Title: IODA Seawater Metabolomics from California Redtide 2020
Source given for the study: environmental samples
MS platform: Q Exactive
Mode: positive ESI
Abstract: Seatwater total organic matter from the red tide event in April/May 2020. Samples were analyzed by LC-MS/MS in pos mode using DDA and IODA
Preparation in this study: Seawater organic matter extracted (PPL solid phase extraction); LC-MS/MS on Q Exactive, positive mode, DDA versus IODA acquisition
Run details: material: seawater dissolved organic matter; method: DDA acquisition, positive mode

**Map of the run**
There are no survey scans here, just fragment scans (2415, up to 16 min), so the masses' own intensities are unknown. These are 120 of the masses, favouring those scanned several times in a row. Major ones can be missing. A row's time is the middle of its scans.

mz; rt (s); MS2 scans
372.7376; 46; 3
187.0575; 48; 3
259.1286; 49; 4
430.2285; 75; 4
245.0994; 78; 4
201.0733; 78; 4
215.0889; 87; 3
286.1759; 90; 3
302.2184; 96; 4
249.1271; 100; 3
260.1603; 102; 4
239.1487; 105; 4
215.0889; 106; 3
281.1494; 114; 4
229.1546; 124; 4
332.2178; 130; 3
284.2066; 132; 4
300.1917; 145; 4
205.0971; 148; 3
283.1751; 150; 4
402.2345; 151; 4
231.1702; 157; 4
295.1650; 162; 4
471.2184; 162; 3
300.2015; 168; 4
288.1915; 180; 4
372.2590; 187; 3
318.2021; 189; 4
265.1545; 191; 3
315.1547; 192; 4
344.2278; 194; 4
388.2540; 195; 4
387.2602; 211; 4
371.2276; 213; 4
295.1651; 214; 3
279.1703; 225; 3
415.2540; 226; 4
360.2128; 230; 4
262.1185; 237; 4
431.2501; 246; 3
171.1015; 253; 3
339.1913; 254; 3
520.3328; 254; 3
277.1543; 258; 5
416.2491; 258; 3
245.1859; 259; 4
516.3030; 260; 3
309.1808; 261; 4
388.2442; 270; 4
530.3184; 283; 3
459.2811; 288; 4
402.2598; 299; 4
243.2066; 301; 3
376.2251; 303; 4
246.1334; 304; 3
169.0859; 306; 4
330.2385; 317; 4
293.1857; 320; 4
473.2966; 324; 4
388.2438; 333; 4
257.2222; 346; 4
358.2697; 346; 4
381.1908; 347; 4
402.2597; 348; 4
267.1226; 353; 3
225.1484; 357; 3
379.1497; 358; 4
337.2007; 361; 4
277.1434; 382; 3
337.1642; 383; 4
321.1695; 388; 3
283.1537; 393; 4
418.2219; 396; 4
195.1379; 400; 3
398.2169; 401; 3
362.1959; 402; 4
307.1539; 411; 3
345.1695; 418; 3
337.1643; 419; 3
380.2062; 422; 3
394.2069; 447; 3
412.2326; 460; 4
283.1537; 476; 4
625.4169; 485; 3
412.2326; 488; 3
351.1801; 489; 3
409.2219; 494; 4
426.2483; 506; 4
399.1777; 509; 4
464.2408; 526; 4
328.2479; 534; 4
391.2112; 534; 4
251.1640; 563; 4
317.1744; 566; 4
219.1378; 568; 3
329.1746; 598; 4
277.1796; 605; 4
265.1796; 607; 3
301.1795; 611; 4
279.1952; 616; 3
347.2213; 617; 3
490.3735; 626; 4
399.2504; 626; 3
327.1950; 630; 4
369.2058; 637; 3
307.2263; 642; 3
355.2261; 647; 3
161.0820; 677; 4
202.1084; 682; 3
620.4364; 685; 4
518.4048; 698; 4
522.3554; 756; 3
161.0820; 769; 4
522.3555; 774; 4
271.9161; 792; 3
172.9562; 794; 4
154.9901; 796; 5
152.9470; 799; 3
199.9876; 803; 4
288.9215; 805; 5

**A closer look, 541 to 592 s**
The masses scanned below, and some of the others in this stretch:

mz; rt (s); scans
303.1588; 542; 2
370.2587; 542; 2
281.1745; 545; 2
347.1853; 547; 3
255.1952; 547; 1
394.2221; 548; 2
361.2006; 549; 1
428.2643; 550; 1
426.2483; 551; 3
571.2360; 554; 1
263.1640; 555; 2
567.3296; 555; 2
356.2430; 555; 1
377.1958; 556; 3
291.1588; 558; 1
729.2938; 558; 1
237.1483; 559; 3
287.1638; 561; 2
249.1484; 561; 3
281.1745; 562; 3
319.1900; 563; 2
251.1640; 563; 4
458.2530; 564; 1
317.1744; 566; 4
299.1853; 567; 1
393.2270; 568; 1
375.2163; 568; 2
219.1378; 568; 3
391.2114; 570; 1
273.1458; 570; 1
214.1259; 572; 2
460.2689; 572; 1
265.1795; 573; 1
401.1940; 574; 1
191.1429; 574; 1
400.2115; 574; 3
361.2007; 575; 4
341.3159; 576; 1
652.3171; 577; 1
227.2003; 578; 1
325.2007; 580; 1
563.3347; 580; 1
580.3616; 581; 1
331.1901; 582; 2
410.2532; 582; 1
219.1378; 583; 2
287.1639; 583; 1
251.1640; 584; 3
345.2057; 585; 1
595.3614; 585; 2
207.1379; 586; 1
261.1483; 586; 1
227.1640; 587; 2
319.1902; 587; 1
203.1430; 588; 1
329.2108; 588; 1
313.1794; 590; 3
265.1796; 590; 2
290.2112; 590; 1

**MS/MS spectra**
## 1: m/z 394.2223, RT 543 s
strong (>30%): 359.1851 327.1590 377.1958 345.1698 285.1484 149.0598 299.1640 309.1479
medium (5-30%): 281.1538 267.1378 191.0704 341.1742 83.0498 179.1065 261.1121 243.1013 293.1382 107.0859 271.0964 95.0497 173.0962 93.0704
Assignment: C21H32NO6+; most likely C21H28O6 as [M+NH4]+. No structure assigned. (p = 0.98).
Peaks: 377.1958 C21H29O6+ loss of NH3 | 359.1851 C21H27O5+ loss of H2O + NH3 | 345.1698 C20H25O5+ | 341.1742 C21H25O4+ loss of 2 H2O + NH3 | 327.1590 C20H23O4+ | 309.1479 C20H21O3+ | 299.1640 C19H23O3+ | 293.1382 C16H21O5+ | 285.1484 C18H21O3+ | 281.1538 C19H21O2+ | 267.1378 C18H19O2+ | 261.1121 C15H17O4+ | 191.0704 C11H11O3+ | 179.1065 C11H15O2+ | 173.0962 C12H13O+ | 149.0598 C9H9O2+ | 107.0859 C8H11+ | 95.0497 C6H7O+ | 93.0704 C7H9+ | 83.0498 C5H7O+

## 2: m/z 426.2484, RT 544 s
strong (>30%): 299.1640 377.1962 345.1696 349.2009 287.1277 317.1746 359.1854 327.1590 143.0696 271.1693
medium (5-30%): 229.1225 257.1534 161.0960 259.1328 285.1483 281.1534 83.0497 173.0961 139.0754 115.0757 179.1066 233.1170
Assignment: C22H36NO7+; most likely C22H32O7 as [M+NH4]+. No structure assigned. (p = 0.98).
Peaks: 377.1962 C21H29O6+ | 359.1854 C21H27O5+ | 349.2009 C20H29O5+ loss of C2H7NO2 | 345.1696 C20H25O5+ | 327.1590 C20H23O4+ | 317.1746 C19H25O4+ | 299.1640 C19H23O3+ | 281.1534 C19H21O2+ | 233.1170 C14H17O3+ | 229.1225 C15H17O2+ | 179.1066 C11H15O2+ | 173.0961 C12H13O+ | 161.0960 C11H13O+ | 143.0696 C7H11O3+ | 139.0754 C8H11O2+ | 115.0757 C6H11O2+ | 83.0497 C5H7O+

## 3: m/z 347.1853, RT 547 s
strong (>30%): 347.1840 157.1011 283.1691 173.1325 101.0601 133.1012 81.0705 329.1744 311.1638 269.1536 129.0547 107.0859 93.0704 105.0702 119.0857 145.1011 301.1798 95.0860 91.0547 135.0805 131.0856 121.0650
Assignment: The ion is C20H27O5+. (p = 1.00).
Peaks: 347.1840 precursor | 329.1744 C20H25O4+ loss of H2O | 311.1638 C20H23O3+ loss of 2 H2O | 301.1798 C19H25O3+ loss of CH2O2 | 283.1691 C19H23O2+ loss of CH2O2 + H2O | 269.1536 C18H21O2+ loss of C2H6O3 | 173.1325 C13H17+ | 157.1011 C12H13+ | 129.0547 C6H9O3+ | 121.0650 C8H9O+ | 119.0857 C9H11+ | 107.0859 C8H11+ | 105.0702 C8H9+ | 101.0601 C5H9O2+ | 95.0860 C7H11+ | 93.0704 C7H9+ | 91.0547 C7H7+ | 81.0705 C6H9+

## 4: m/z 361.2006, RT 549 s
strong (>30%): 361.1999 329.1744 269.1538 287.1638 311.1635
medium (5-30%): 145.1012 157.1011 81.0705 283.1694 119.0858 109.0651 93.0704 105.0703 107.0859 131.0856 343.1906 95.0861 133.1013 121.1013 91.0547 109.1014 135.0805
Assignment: The ion is C21H29O5+. (p = 1.00).
Peaks: 361.1999 precursor | 343.1906 C21H27O4+ loss of H2O | 329.1744 C20H25O4+ loss of CH4O | 311.1635 C20H23O3+ | 287.1638 C18H23O3+ loss of C3H6O2 | 283.1694 C19H23O2+ loss of C2H6O3 | 269.1538 C18H21O2+ loss of C3H8O3 | 157.1011 C12H13+ | 119.0858 C9H11+ | 109.1014 C8H13+ | 109.0651 C7H9O+ | 107.0859 C8H11+ | 105.0703 C8H9+ | 95.0861 C7H11+ | 93.0704 C7H9+ | 91.0547 C7H7+ | 81.0705 C6H9+

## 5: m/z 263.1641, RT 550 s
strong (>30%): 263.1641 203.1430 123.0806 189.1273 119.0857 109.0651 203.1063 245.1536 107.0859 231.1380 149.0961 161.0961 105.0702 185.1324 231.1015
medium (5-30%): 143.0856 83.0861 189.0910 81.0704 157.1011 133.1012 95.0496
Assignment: The ion is C16H23O3+. (p = 1.00).
Peaks: 263.1641 precursor | 245.1536 C16H21O2+ loss of H2O | 231.1380 C15H19O2+ loss of CH4O | 203.1430 C14H19O+ loss of C2H4O2 | 203.1063 C13H15O2+ loss of C3H8O | 189.1273 C13H17O+ loss of C3H6O2 | 189.0910 C12H13O2+ loss of C4H10O | 185.1324 C14H17+ loss of C2H6O3 | 161.0961 C11H13O+ | 157.1011 C12H13+ | 149.0961 C10H13O+ | 143.0856 C11H11+ | 123.0806 C8H11O+ | 119.0857 C9H11+ | 109.0651 C7H9O+ | 107.0859 C8H11+ | 105.0702 C8H9+ | 95.0496 C6H7O+ | 83.0861 C6H11+ | 81.0704 C6H9+

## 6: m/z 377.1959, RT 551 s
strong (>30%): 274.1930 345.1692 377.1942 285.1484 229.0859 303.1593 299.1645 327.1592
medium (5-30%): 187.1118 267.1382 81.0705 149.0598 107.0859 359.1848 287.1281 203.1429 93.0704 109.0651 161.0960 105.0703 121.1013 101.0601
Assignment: The ion is C21H29O6+. (p = 1.00).
Peaks: 377.1942 precursor | 359.1848 C21H27O5+ loss of H2O | 345.1692 C20H25O5+ loss of CH4O | 327.1592 C20H23O4+ | 303.1593 C18H23O4+ loss of C3H6O2 | 299.1645 C19H23O3+ loss of C2H6O3 | 287.1281 C17H19O4+ loss of C4H10O2 | 285.1484 C18H21O3+ loss of C3H8O3 | 274.1930 C18H26O2+• | 267.1382 C18H19O2+ | 229.0859 C14H13O3+ | 203.1429 C14H19O+ | 187.1118 C13H15O+ | 161.0960 C11H13O+ | 149.0598 C9H9O2+ | 109.0651 C7H9O+ | 107.0859 C8H11+ | 105.0703 C8H9+ | 101.0601 C5H9O2+ | 93.0704 C7H9+ | 81.0705 C6H9+

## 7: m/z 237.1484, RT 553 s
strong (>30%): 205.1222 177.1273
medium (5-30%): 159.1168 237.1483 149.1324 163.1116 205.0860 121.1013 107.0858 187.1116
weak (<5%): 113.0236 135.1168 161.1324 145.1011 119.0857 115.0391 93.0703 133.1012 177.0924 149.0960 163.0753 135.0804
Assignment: C14H21O3+; most likely C14H20O3 as [M+H]+. No structure assigned. (p = 0.91).
Peaks: 237.1483 precursor | 205.1222 C13H17O2+ loss of CH4O | 187.1116 C13H15O+ | 177.1273 C12H17O+ loss of C2H4O2 | 163.1116 C11H15O+ loss of C3H6O2 | 161.1324 C12H17+ loss of C2H4O3 | 159.1168 C12H15+ loss of C2H6O3 | 149.1324 C11H17+ loss of C3H4O3 | 135.1168 C10H15+ | 119.0857 C9H11+ | 115.0391 C5H7O3+ | 113.0236 C5H5O3+ | 107.0858 C8H11+

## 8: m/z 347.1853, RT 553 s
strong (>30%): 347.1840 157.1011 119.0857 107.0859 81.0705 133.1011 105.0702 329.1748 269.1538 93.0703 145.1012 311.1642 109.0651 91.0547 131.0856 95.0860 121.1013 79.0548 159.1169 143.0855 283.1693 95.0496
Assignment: The ion is C20H27O5+. (p = 1.00).
Peaks: 347.1840 precursor | 329.1748 C20H25O4+ loss of H2O | 311.1642 C20H23O3+ loss of 2 H2O | 283.1693 C19H23O2+ loss of CH2O2 + H2O | 269.1538 C18H21O2+ loss of C2H6O3 | 159.1169 C12H15+ | 157.1011 C12H13+ | 143.0855 C11H11+ | 119.0857 C9H11+ | 109.0651 C7H9O+ | 107.0859 C8H11+ | 105.0702 C8H9+ | 95.0860 C7H11+ | 95.0496 C6H7O+ | 93.0703 C7H9+ | 91.0547 C7H7+ | 81.0705 C6H9+ | 79.0548 C6H7+

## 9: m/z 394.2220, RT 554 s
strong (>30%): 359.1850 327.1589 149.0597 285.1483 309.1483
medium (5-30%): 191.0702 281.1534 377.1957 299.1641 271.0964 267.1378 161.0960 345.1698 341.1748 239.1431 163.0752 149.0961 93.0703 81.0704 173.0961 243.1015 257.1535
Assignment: C21H32NO6+; most likely C21H28O6 as [M+NH4]+. No structure assigned. (p = 0.99).
Peaks: 377.1957 C21H29O6+ loss of NH3 | 359.1850 C21H27O5+ loss of H2O + NH3 | 345.1698 C20H25O5+ | 341.1748 C21H25O4+ loss of 2 H2O + NH3 | 327.1589 C20H23O4+ | 309.1483 C20H21O3+ | 299.1641 C19H23O3+ | 285.1483 C18H21O3+ | 281.1534 C19H21O2+ | 267.1378 C18H19O2+ | 257.1535 C17H21O2+ | 191.0702 C11H11O3+ | 173.0961 C12H13O+ | 163.0752 C10H11O2+ | 161.0960 C11H13O+ | 149.0961 C10H13O+ | 149.0597 C9H9O2+ | 93.0703 C7H9+ | 81.0704 C6H9+

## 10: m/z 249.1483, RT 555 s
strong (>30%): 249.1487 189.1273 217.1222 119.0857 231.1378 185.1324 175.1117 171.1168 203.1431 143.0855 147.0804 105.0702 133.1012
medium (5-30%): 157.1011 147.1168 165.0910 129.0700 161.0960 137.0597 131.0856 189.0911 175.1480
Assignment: The ion is C15H21O3+. (p = 1.00).
Peaks: 249.1487 precursor | 231.1378 C15H19O2+ loss of H2O | 217.1222 C14H17O2+ loss of CH4O | 203.1431 C14H19O+ loss of CH2O2 | 189.1273 C13H17O+ loss of C2H4O2 | 189.0911 C12H13O2+ loss of C3H8O | 185.1324 C14H17+ loss of CH2O2 + H2O | 175.1480 C13H19+ loss of C2H2O3 | 175.1117 C12H15O+ loss of C3H6O2 | 171.1168 C13H15+ loss of C2H6O3 | 165.0910 C10H13O2+ loss of C5H8O | 161.0960 C11H13O+ loss of C4H8O2 | 157.1011 C12H13+ loss of C3H8O3 | 147.1168 C11H15+ | 147.0804 C10H11O+ | 143.0855 C11H11+ | 137.0597 C8H9O2+ | 129.0700 C10H9+ | 119.0857 C9H11+ | 105.0702 C8H9+

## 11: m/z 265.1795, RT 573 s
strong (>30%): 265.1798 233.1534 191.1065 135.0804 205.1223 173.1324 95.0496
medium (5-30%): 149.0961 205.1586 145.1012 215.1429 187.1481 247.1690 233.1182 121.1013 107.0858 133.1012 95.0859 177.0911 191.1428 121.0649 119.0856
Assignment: C16H25O3+; most likely C16H24O3 as [M+H]+. No structure assigned. (p = 0.86).
Peaks: 265.1798 precursor | 247.1690 C16H23O2+ loss of H2O | 233.1534 C15H21O2+ loss of CH4O | 215.1429 C15H19O+ | 205.1586 C14H21O+ loss of C2H4O2 | 205.1223 C13H17O2+ loss of C3H8O | 191.1428 C13H19O+ loss of C3H6O2 | 191.1065 C12H15O2+ loss of C4H10O | 187.1481 C14H19+ loss of C2H6O3 | 177.0911 C11H13O2+ loss of C5H12O | 173.1324 C13H17+ loss of C3H8O3 | 149.0961 C10H13O+ | 121.0649 C8H9O+ | 119.0856 C9H11+ | 107.0858 C8H11+ | 95.0859 C7H11+ | 95.0496 C6H7O+

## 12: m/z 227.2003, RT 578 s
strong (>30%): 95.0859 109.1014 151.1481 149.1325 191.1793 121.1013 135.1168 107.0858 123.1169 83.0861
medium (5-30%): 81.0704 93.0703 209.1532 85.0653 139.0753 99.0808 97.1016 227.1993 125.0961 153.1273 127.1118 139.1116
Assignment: C14H27O2+; most likely C14H26O2 as [M+H]+. No structure assigned. (p = 0.97).
Peaks: 227.1993 precursor | 191.1793 C14H23+ loss of 2 H2O | 153.1273 C10H17O+ loss of C4H10O | 151.1481 C11H19+ loss of C3H8O2 | 149.1325 C11H17+ | 139.1116 C9H15O+ loss of C5H12O | 127.1118 C8H15O+ | 125.0961 C8H13O+ | 123.1169 C9H15+ | 109.1014 C8H13+ | 107.0858 C8H11+ | 99.0808 C6H11O+ | 97.1016 C7H13+ | 95.0859 C7H11+ | 93.0703 C7H9+ | 85.0653 C5H9O+ | 83.0861 C6H11+ | 81.0704 C6H9+

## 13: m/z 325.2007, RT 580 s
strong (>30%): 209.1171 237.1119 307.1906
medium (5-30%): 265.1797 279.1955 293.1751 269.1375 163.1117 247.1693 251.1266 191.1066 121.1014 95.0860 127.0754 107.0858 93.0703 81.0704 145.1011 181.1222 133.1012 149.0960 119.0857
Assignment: The ion is C18H29O5+. (p = 0.97).
Peaks: 307.1906 C18H27O4+ loss of H2O | 293.1751 C17H25O4+ loss of CH4O | 279.1955 C17H27O3+ loss of CH2O2 | 265.1797 C16H25O3+ loss of C2H4O2 | 247.1693 C16H23O2+ loss of C2H6O3 | 237.1119 C13H17O4+ loss of C5H12O | 209.1171 C12H17O3+ | 191.1066 C12H15O2+ | 181.1222 C11H17O2+ | 163.1117 C11H15O+ | 149.0960 C10H13O+ | 127.0754 C7H11O2+ | 119.0857 C9H11+ | 107.0858 C8H11+ | 95.0860 C7H11+ | 93.0703 C7H9+ | 81.0704 C6H9+

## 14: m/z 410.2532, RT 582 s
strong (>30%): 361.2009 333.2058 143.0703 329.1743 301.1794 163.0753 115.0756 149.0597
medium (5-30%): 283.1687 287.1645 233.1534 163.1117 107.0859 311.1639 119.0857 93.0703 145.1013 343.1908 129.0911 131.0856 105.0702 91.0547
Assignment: C22H36NO6+; most likely C22H32O6 as [M+NH4]+. No structure assigned. (p = 0.98).
Peaks: 361.2009 C21H29O5+ | 343.1908 C21H27O4+ | 333.2058 C20H29O4+ loss of C2H7NO2 | 329.1743 C20H25O4+ | 311.1639 C20H23O3+ | 301.1794 C19H25O3+ | 283.1687 C19H23O2+ | 233.1534 C15H21O2+ | 163.1117 C11H15O+ | 163.0753 C10H11O2+ | 149.0597 C9H9O2+ | 143.0703 C7H11O3+ | 129.0911 C7H13O2+ | 119.0857 C9H11+ | 115.0756 C6H11O2+ | 107.0859 C8H11+ | 105.0702 C8H9+ | 93.0703 C7H9+ | 91.0547 C7H7+

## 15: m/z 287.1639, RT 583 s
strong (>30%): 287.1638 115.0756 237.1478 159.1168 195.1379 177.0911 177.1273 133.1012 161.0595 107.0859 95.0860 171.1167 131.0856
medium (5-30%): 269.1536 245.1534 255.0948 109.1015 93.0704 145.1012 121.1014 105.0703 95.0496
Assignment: The ion is C18H23O3+. (p = 1.00).
Peaks: 287.1638 precursor | 269.1536 C18H21O2+ loss of H2O | 245.1534 C16H21O2+ loss of C2H2O | 237.1478 C14H21O3+ loss of C4H2 | 195.1379 C12H19O2+ loss of C6H4O | 177.1273 C12H17O+ | 177.0911 C11H13O2+ | 171.1167 C13H15+ | 161.0595 C10H9O2+ | 159.1168 C12H15+ | 115.0756 C6H11O2+ | 109.1015 C8H13+ | 107.0859 C8H11+ | 105.0703 C8H9+ | 95.0860 C7H11+ | 95.0496 C6H7O+ | 93.0704 C7H9+

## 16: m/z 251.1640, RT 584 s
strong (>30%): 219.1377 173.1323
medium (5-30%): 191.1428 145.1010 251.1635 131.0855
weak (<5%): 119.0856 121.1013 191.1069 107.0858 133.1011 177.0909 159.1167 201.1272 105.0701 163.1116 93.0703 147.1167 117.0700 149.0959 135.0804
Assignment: C15H23O3+; most likely C15H22O3 as [M+H]+. No structure assigned. (p = 0.95).
Candidates for C15H22O3 [M+H]+, with the chance of each: C=C1C2CCC(C)(C)C1CCC(=O)C2C(=O)OC 6% | 3-(2-adamantyl)-2-(methoxymethyl)prop-2-enoic acid, COCC(=CC1C2CC3CC(C2)CC1C3)C(=O)O 4% | none of these 90%
Peaks: 251.1635 precursor | 219.1377 C14H19O2+ loss of CH4O | 191.1428 C13H19O+ loss of C2H4O2 | 173.1323 C13H17+ loss of C2H6O3

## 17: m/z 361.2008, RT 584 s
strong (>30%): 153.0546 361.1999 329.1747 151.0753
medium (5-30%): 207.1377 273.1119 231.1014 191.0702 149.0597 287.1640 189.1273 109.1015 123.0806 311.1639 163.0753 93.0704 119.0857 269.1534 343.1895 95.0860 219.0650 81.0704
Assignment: The ion is C21H29O5+. (p = 1.00).
Peaks: 361.1999 precursor | 329.1747 C20H25O4+ loss of CH4O | 311.1639 C20H23O3+ | 287.1640 C18H23O3+ loss of C3H6O2 | 273.1119 C16H17O4+ loss of C5H12O | 269.1534 C18H21O2+ loss of C3H8O3 | 231.1014 C14H15O3+ | 219.0650 C12H11O4+ | 207.1377 C13H19O2+ | 191.0702 C11H11O3+ | 189.1273 C13H17O+ | 163.0753 C10H11O2+ | 153.0546 C8H9O3+ | 151.0753 C9H11O2+ | 149.0597 C9H9O2+ | 123.0806 C8H11O+ | 119.0857 C9H11+ | 109.1015 C8H13+ | 95.0860 C7H11+ | 93.0704 C7H9+ | 81.0704 C6H9+

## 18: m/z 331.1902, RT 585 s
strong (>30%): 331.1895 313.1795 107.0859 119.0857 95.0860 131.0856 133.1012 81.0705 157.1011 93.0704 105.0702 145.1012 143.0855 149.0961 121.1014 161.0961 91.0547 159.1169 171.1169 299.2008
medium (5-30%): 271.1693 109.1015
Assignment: The ion is C20H27O4+. (p = 0.99).
Peaks: 331.1895 precursor | 313.1795 C20H25O3+ loss of H2O | 271.1693 C18H23O2+ loss of C2H4O2 | 171.1169 C13H15+ | 161.0961 C11H13O+ | 159.1169 C12H15+ | 157.1011 C12H13+ | 149.0961 C10H13O+ | 143.0855 C11H11+ | 119.0857 C9H11+ | 109.1015 C8H13+ | 107.0859 C8H11+ | 105.0702 C8H9+ | 95.0860 C7H11+ | 93.0704 C7H9+ | 91.0547 C7H7+ | 81.0705 C6H9+

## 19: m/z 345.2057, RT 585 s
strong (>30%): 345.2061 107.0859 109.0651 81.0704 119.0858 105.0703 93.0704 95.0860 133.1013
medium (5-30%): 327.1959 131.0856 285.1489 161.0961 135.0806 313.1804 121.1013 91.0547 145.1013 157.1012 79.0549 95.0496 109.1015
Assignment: The ion is C21H29O4+. (p = 1.00).
Peaks: 345.2061 precursor | 327.1959 C21H27O3+ loss of H2O | 313.1804 C20H25O3+ loss of CH4O | 285.1489 C18H21O3+ loss of C3H8O | 161.0961 C11H13O+ | 157.1012 C12H13+ | 119.0858 C9H11+ | 109.1015 C8H13+ | 109.0651 C7H9O+ | 107.0859 C8H11+ | 105.0703 C8H9+ | 95.0860 C7H11+ | 95.0496 C6H7O+ | 93.0704 C7H9+ | 91.0547 C7H7+ | 81.0704 C6H9+ | 79.0549 C6H7+

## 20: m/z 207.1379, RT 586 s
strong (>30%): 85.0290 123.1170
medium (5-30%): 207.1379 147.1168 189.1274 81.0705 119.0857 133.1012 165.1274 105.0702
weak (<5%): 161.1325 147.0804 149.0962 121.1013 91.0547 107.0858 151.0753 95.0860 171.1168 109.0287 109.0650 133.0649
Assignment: The ion is C13H19O2+. (p = 1.00).
Candidates, with the chance of each: CC(O)=CC(=O)C1=C(C)C=CCC1(C)C as [M+H]+ (in silico) 7% | CC(=O)CC(=O)C1=C(C)CC(O)CC1(C)C as [M+H-H2O]+ 3% | none of these 90%
Peaks: 207.1379 precursor | 189.1274 C13H17O+ loss of H2O | 165.1274 C11H17O+ loss of C2H2O | 161.1325 C12H17+ loss of CH2O2 | 147.1168 C11H15+ loss of C2H4O2 | 147.0804 C10H11O+ loss of C3H8O | 123.1170 C9H15+ loss of C4H4O2 | 119.0857 C9H11+ loss of C4H8O2 | 105.0702 C8H9+ | 85.0290 C4H5O2+ | 81.0705 C6H9+

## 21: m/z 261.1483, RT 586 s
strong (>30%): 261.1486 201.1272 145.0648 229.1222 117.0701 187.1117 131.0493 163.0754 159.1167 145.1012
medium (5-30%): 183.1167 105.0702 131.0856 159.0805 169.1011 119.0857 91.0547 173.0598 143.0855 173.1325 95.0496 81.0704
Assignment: The ion is C16H21O3+. (p = 1.00).
Peaks: 261.1486 precursor | 229.1222 C15H17O2+ loss of CH4O | 201.1272 C14H17O+ loss of C2H4O2 | 187.1117 C13H15O+ loss of C3H6O2 | 183.1167 C14H15+ loss of C2H6O3 | 173.1325 C13H17+ loss of C3H4O3 | 173.0598 C11H9O2+ loss of C5H12O | 169.1011 C13H13+ loss of C3H8O3 | 163.0754 C10H11O2+ loss of C6H10O | 159.1167 C12H15+ | 159.0805 C11H11O+ | 145.0648 C10H9O+ | 143.0855 C11H11+ | 131.0493 C9H7O+ | 119.0857 C9H11+ | 117.0701 C9H9+ | 105.0702 C8H9+ | 95.0496 C6H7O+ | 91.0547 C7H7+ | 81.0704 C6H9+

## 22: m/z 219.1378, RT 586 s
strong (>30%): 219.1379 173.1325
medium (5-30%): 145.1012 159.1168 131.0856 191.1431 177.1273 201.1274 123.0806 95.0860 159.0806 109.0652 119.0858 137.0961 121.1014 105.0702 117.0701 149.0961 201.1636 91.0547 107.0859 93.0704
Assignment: The ion is C14H19O2+. (p = 1.00).
Peaks: 219.1379 precursor | 201.1274 C14H17O+ loss of H2O | 191.1431 C13H19O+ loss of CO | 177.1273 C12H17O+ loss of C2H2O | 173.1325 C13H17+ loss of CH2O2 | 159.1168 C12H15+ loss of C2H4O2 | 159.0806 C11H11O+ loss of C3H8O | 149.0961 C10H13O+ loss of C4H6O | 137.0961 C9H13O+ loss of C5H6O | 123.0806 C8H11O+ loss of C6H8O | 119.0858 C9H11+ | 117.0701 C9H9+ | 109.0652 C7H9O+ | 107.0859 C8H11+ | 105.0702 C8H9+ | 95.0860 C7H11+ | 93.0704 C7H9+ | 91.0547 C7H7+

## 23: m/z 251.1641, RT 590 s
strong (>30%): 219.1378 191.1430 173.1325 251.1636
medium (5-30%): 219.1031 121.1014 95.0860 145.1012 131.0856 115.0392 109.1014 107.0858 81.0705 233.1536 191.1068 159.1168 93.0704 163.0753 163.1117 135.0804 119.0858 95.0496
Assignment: Level 3: related to the [M+H]+ ion of Methyl jasmonate, CCC=CCC1C(=O)CCC1CC(=O)OC, with +C2H2 (+26.0157 Da). 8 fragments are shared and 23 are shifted. So [M+H]+ of C15H22O3. The formula is firmer than the structure.
Peaks: 251.1636 precursor | 233.1536 C15H21O2+ loss of H2O | 219.1378 C14H19O2+ loss of CH4O | 191.1430 C13H19O+ loss of C2H4O2 | 191.1068 C12H15O2+ loss of C3H8O | 173.1325 C13H17+ loss of C2H6O3 | 163.0753 C10H11O2+ loss of C5H12O | 159.1168 C12H15+ loss of C3H8O3 | 119.0858 C9H11+ | 109.1014 C8H13+ | 107.0858 C8H11+ | 95.0860 C7H11+ | 95.0496 C6H7O+ | 93.0704 C7H9+ | 81.0705 C6H9+

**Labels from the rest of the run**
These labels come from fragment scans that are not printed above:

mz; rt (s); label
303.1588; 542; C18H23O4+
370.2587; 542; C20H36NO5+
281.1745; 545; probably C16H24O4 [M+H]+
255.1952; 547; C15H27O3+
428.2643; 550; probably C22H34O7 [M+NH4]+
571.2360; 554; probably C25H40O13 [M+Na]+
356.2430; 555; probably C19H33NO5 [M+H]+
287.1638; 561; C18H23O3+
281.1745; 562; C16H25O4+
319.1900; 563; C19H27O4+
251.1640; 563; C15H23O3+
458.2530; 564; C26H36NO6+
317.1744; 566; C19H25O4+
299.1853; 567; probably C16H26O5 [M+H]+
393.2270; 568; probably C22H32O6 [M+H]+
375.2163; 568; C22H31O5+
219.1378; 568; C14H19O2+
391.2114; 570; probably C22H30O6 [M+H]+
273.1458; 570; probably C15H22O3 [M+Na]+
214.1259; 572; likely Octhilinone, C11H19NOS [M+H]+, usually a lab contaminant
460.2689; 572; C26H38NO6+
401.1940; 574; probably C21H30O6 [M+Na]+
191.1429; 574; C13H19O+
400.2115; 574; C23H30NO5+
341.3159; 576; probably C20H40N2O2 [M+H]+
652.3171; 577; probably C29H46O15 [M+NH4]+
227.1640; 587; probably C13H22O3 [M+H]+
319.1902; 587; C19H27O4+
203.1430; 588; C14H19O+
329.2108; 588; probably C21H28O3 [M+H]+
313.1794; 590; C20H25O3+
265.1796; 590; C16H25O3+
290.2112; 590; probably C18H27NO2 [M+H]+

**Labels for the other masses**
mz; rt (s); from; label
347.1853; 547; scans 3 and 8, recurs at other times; C20H27O5+ (perhaps background, or a peak's tail)
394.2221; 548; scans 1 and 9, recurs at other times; probably C21H28O6 [M+NH4]+ (perhaps background, or a peak's tail)
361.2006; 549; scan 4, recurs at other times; C21H29O5+ (perhaps background, or a peak's tail)
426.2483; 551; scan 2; probably C22H32O7 [M+NH4]+
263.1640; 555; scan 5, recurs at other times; C16H23O3+ (perhaps background, or a peak's tail)
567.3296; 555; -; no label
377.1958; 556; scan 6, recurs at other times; C21H29O6+ (perhaps background, or a peak's tail)
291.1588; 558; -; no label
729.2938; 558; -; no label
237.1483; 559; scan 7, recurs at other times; probably C14H20O3 [M+H]+ (perhaps background, or a peak's tail)
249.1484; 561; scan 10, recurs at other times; C15H21O3+ (perhaps background, or a peak's tail)
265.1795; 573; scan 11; probably C16H24O3 [M+H]+
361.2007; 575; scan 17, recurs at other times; C21H29O5+ (perhaps background, or a peak's tail)
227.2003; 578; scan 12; probably C14H26O2 [M+H]+
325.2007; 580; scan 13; C18H29O5+
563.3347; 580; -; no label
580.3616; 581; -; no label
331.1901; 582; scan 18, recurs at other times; C20H27O4+ (perhaps background, or a peak's tail)
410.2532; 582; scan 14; probably C22H32O6 [M+NH4]+
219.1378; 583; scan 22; C14H19O2+
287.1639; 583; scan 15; C18H23O3+
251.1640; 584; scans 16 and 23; probably C15H22O3 [M+H]+
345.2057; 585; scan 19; C21H29O4+
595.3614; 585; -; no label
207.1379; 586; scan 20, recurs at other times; C13H19O2+ (perhaps background, or a peak's tail)
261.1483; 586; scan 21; C16H21O3+